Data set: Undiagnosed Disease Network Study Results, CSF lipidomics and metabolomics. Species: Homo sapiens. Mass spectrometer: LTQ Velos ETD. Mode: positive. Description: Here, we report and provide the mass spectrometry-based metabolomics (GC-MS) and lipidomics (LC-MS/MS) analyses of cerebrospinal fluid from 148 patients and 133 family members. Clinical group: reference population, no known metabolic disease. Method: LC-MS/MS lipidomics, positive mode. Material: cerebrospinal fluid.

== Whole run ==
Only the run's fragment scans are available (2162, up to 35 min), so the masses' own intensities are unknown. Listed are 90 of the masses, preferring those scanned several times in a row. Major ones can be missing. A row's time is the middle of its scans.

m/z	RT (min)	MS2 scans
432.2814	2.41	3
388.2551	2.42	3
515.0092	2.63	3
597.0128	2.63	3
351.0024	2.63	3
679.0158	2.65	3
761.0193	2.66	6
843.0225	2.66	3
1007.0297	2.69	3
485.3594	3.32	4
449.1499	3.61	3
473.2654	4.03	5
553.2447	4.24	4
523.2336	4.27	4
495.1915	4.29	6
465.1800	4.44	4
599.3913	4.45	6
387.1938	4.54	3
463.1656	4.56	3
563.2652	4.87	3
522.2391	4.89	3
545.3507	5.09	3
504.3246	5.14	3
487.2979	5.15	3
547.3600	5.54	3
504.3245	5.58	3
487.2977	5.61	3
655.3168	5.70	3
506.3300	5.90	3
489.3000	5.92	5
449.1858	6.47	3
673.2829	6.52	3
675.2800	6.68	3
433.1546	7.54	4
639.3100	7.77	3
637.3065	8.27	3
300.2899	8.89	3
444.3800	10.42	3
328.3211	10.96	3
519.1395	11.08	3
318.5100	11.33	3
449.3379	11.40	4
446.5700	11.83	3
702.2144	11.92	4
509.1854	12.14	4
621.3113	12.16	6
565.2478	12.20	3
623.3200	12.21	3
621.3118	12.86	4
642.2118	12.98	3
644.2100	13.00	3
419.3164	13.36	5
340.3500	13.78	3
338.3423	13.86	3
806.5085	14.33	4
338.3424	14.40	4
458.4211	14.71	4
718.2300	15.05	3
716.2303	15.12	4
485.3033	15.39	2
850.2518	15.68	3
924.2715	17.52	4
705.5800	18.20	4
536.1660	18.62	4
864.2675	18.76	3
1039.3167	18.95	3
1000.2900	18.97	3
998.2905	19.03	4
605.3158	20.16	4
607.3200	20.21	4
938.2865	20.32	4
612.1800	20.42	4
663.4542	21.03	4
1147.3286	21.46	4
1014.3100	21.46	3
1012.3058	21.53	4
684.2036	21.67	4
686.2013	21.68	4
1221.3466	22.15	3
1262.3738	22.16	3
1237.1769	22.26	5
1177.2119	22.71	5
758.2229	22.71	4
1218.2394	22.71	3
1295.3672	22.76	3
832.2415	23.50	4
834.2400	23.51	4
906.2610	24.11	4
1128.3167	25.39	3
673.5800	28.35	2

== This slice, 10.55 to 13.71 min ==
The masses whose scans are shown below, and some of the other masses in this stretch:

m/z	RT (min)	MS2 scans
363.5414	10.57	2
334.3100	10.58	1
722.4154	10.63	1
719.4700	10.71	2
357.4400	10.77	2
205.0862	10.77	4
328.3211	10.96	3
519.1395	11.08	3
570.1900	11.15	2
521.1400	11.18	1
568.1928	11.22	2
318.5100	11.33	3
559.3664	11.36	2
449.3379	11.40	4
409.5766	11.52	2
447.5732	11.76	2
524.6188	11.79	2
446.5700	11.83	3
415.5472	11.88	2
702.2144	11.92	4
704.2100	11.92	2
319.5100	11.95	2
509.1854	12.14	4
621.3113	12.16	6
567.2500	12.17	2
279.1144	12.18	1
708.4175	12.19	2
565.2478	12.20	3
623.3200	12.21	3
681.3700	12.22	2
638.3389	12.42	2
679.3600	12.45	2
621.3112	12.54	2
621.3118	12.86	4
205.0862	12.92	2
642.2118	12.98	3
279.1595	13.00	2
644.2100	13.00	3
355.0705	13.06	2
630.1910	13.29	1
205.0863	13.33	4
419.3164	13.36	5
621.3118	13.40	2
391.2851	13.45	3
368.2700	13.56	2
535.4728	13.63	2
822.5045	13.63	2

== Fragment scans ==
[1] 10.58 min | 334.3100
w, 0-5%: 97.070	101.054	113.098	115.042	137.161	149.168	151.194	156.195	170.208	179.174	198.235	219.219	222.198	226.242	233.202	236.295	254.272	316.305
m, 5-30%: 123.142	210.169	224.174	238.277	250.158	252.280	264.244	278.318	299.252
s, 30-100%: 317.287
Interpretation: Best ion formula, uncertain: C22H40NO+.

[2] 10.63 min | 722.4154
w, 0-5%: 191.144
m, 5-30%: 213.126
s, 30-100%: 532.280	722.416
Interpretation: Tentatively Antioxidant TH-1790, Cc1cc(C(C)(C)C)c(O)c(C)c1Cn1c(=O)n(Cc2c(C)cc(C(C)(C)C)c(O)c2C)c(=O)n(Cc2c(C)cc(C(C)(C)C)c(O)c2C)c1=O (C42H57N3O6, [M+Na]+). Estimated probability 0.57.
Candidates for C42H57N3O6 [M+Na]+, with the chance of each:
Antioxidant TH-1790, Cc1cc(C(C)(C)C)c(O)c(C)c1Cn1c(=O)n(Cc2c(C)cc(C(C)(C)C)c(O)c2C)c(=O)n(Cc2c(C)cc(C(C)(C)C)c(O)c2C)c1=O (0.57)
CCc1cc(Cn2c(=O)n(Cc3cc(CC)c(O)c(C(C)(C)C)c3)c(=O)n(Cc3cc(CC)c(O)c(C(C)(C)C)c3)c2=O)cc(C(C)(C)C)c1O (0.04)
CC(C)c1cc(Cn2c(=O)n(Cc3cc(C(C)C)c(O)c(C(C)C)c3)c(=O)n(Cc3cc(C(C)C)c(O)c(C(C)C)c3)c2=O)cc(C(C)C)c1O (0.04)
none of these (0.35)
Fragment ions:
213.126 C13H18NaO+
722.416 C42H57N3NaO6+ (precursor)

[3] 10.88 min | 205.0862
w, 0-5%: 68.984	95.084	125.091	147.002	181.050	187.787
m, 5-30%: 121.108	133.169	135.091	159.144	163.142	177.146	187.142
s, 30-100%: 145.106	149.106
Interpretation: Best ion formula, uncertain: C12H13O3+. This scan alone may not settle the call. Much of the strong signal is not assigned to this ion.

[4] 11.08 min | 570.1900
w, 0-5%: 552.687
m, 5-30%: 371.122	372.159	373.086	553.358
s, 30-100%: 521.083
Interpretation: Best ion formula, uncertain: C28H32N3O8S+. Much of the strong signal is not assigned to this ion.

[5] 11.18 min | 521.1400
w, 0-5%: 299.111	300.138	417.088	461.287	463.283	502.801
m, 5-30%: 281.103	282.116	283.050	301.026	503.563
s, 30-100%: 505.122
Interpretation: Ranked ion formulas (unconfirmed): C15H31N4O12P2+, score 0.15; C23H25N2O12+, score 0.11.

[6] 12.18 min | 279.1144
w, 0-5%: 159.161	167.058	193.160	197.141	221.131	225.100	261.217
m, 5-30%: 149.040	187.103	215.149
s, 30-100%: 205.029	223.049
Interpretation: Ranked ion formulas (unconfirmed): C17H15N2O2+, score 0.20.

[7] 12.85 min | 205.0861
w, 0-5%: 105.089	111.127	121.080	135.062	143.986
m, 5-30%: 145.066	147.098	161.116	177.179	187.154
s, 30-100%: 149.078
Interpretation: Composition C12H13O3+; not identified further. This scan alone may not settle the call. Much of the strong signal is not assigned to this ion.

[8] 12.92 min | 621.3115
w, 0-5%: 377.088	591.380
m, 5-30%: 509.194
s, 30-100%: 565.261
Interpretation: Best ion formula, uncertain: C33H51O7P2+. This scan alone may not settle the call.

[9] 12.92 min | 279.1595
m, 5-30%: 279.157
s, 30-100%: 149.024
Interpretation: Likely formula C16H22O4 ([M+H]+, ion C16H23O4+). Estimated probability 0.86. Class: Benzene and substituted derivatives.
Candidates for C16H22O4 [M+H]+, with the chance of each:
Dibutyl phthalate, CCCCOC(=O)c1ccccc1C(=O)OCCCC (0.34)
Diisobutyl phthalate, CC(C)COC(=O)c1ccccc1C(=O)OCC(C)C (0.05)
Octyl hydrogen phthalate, CCCCCCCCOC(=O)c1ccccc1C(=O)O (0.05)
none of these (0.56)
Fragment ions:
149.024 C8H5O3+
279.157 C16H23O4+ (precursor)

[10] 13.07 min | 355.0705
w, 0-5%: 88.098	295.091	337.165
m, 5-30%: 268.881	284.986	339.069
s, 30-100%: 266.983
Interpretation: Likely siloxane background ion. This scan alone may not settle the call. Estimated probability 0.93.

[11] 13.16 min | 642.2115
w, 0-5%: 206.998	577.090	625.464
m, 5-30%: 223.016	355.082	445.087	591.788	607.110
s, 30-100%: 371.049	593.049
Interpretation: Likely siloxane background ion. This scan alone may not settle the call. Estimated probability 0.93.

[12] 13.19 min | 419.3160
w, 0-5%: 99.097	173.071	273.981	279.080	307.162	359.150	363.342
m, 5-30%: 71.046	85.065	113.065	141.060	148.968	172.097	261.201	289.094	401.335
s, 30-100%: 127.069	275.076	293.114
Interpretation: Best ion formula, uncertain: C26H43O4+. Much of the strong signal is not assigned to this ion.

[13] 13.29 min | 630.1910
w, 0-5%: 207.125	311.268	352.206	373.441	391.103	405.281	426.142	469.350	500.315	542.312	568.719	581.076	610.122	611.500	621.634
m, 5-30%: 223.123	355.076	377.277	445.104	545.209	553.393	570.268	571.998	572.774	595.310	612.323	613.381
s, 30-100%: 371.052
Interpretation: Likely siloxane background ion. This scan alone may not settle the call. Estimated probability 0.93.

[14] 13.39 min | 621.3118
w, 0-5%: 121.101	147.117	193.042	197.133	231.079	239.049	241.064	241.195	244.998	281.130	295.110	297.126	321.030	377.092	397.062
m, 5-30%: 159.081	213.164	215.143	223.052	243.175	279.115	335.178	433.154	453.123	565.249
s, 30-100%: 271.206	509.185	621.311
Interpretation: Likely formula C33H50O7P2 ([M+H]+, ion C33H51O7P2+). Estimated probability 0.96.
Fragment ions:
147.117 C11H15+
159.081 C11H11O+
213.164 C16H21+
215.143 C15H19O+
223.052 C11H12O3P+
231.079 C10H16O4P+
241.195 C18H25+
243.175 C17H23O+
244.998 C5H11O7P2+
271.206 C19H27O+
377.092 C15H23O7P2+
397.062 C17H19O7P2+
433.154 C19H31O7P2+
453.123 C21H27O7P2+
509.185 C25H35O7P2+
565.249 C29H43O7P2+ (loss of C4H8)
621.311 C33H51O7P2+ (precursor)

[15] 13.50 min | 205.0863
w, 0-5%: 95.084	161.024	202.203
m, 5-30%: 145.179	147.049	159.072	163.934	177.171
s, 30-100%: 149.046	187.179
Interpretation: Likely siloxane background ion. This scan alone may not settle the call. Estimated probability 0.93.

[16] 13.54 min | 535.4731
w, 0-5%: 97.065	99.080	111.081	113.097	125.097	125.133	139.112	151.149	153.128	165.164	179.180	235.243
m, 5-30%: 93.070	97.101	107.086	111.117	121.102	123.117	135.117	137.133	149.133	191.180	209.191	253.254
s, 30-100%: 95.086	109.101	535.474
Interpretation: Best ion formula, uncertain: C34H63O4+.
Fragment ions:
93.070 C7H9+
95.086 C7H11+
97.101 C7H13+
99.080 C6H11O+
107.086 C8H11+
109.101 C8H13+
111.081 C7H11O+
111.117 C8H15+
121.102 C9H13+
123.117 C9H15+
125.133 C9H17+
135.117 C10H15+
137.133 C10H17+
139.112 C9H15O+
149.133 C11H17+
151.149 C11H19+
153.128 C10H17O+
191.180 C14H23+
209.191 C14H25O+
235.243 C17H31+
253.254 C17H33O+
535.474 C34H63O4+ (precursor)

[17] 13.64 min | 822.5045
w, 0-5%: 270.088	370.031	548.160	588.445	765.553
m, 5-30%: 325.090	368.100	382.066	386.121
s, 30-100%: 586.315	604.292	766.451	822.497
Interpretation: Likely formula C48H69N3O7 ([M+Na]+, ion C48H69N3NaO7+). This scan alone may not settle the call. Estimated probability 0.83.
Candidates for C48H69N3O7 [M+Na]+, with the chance of each:
CC(C)(C)c1cc(Cn2c(=O)n(Cc3cc(C(C)(C)C)c(O)c(C(C)(C)C)c3)c(=O)n(Cc3cc(C(C)(C)C)c(O)c(C(C)(C)CO)c3)c2=O)cc(C(C)(C)C)c1O (in silico) (0.05)
CC(C)(C)c1cc(Cn2c(=O)n(Cc3cc(C(C)(C)C)c(O)c(C(C)(C)C)c3)c(=O)n(C(O)c3cc(C(C)(C)C)c(O)c(C(C)(C)C)c3)c2=O)cc(C(C)(C)C)c1O (in silico) (0.03)
CC(C)(C)c1cc(Cn2c(=O)n(Cc3cc(C(C)(C)C)c(O)c(C(C)(C)C)c3)c(=O)n(Cc3cc(C(C)(C)C)c(O)c(C(C)(C)C)c3O)c2=O)cc(C(C)(C)C)c1O (in silico) (0.03)
none of these (0.89)
Fragment ions:
368.100 C20H15N3NaO3+
822.497 C48H69N3NaO7+ (precursor)

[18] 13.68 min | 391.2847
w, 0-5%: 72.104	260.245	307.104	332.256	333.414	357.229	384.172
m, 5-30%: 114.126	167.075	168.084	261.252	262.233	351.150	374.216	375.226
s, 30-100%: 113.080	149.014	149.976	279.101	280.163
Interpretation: Best ion formula, uncertain: C24H39O4+. This scan alone may not settle the call. Much of the strong signal is not assigned to this ion.

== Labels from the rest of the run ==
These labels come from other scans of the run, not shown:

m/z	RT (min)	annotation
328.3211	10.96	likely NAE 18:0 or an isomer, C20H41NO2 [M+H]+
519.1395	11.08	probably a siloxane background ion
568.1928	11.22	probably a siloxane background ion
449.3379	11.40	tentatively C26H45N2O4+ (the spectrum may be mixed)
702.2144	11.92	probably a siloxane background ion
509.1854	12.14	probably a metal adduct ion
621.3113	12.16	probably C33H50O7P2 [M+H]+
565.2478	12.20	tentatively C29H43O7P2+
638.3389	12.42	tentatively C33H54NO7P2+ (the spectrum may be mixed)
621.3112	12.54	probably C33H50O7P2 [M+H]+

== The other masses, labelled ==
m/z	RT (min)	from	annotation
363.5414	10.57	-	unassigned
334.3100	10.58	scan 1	tentatively C22H40NO+
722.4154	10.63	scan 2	tentatively Antioxidant TH-1790, C42H57N3O6 [M+Na]+, usually a lab contaminant
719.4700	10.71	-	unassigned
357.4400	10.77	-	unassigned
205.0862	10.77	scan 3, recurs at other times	tentatively C12H13O3+ (the spectrum may be mixed) (perhaps background, or a peak's tail)
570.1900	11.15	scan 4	tentatively C28H32N3O8S+ (the spectrum may be mixed)
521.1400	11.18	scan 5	unassigned
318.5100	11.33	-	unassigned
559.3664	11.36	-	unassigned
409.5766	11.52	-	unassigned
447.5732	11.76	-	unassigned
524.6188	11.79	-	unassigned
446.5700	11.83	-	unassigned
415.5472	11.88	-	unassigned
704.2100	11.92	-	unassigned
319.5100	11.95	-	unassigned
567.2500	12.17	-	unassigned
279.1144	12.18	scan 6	unassigned
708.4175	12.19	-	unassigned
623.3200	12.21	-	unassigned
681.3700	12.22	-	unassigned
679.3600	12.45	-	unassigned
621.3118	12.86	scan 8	tentatively C33H51O7P2+
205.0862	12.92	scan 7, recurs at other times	probably C12H13O3+ (the spectrum may be mixed) (perhaps background, or a peak's tail)
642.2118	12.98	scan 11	probably a siloxane background ion
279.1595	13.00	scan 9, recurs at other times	probably C16H22O4 [M+H]+ (perhaps background, or a peak's tail)
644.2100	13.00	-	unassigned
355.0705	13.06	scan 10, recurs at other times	probably a siloxane background ion (perhaps background, or a peak's tail)
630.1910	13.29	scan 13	probably a siloxane background ion
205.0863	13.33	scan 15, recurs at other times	probably a siloxane background ion (perhaps background, or a peak's tail)
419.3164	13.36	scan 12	tentatively C26H43O4+ (the spectrum may be mixed)
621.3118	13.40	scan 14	probably C33H50O7P2 [M+H]+
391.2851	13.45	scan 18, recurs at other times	tentatively C24H39O4+ (the spectrum may be mixed) (perhaps background, or a peak's tail)
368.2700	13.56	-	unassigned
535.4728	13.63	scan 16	tentatively C34H63O4+
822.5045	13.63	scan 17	probably C48H69N3O7 [M+Na]+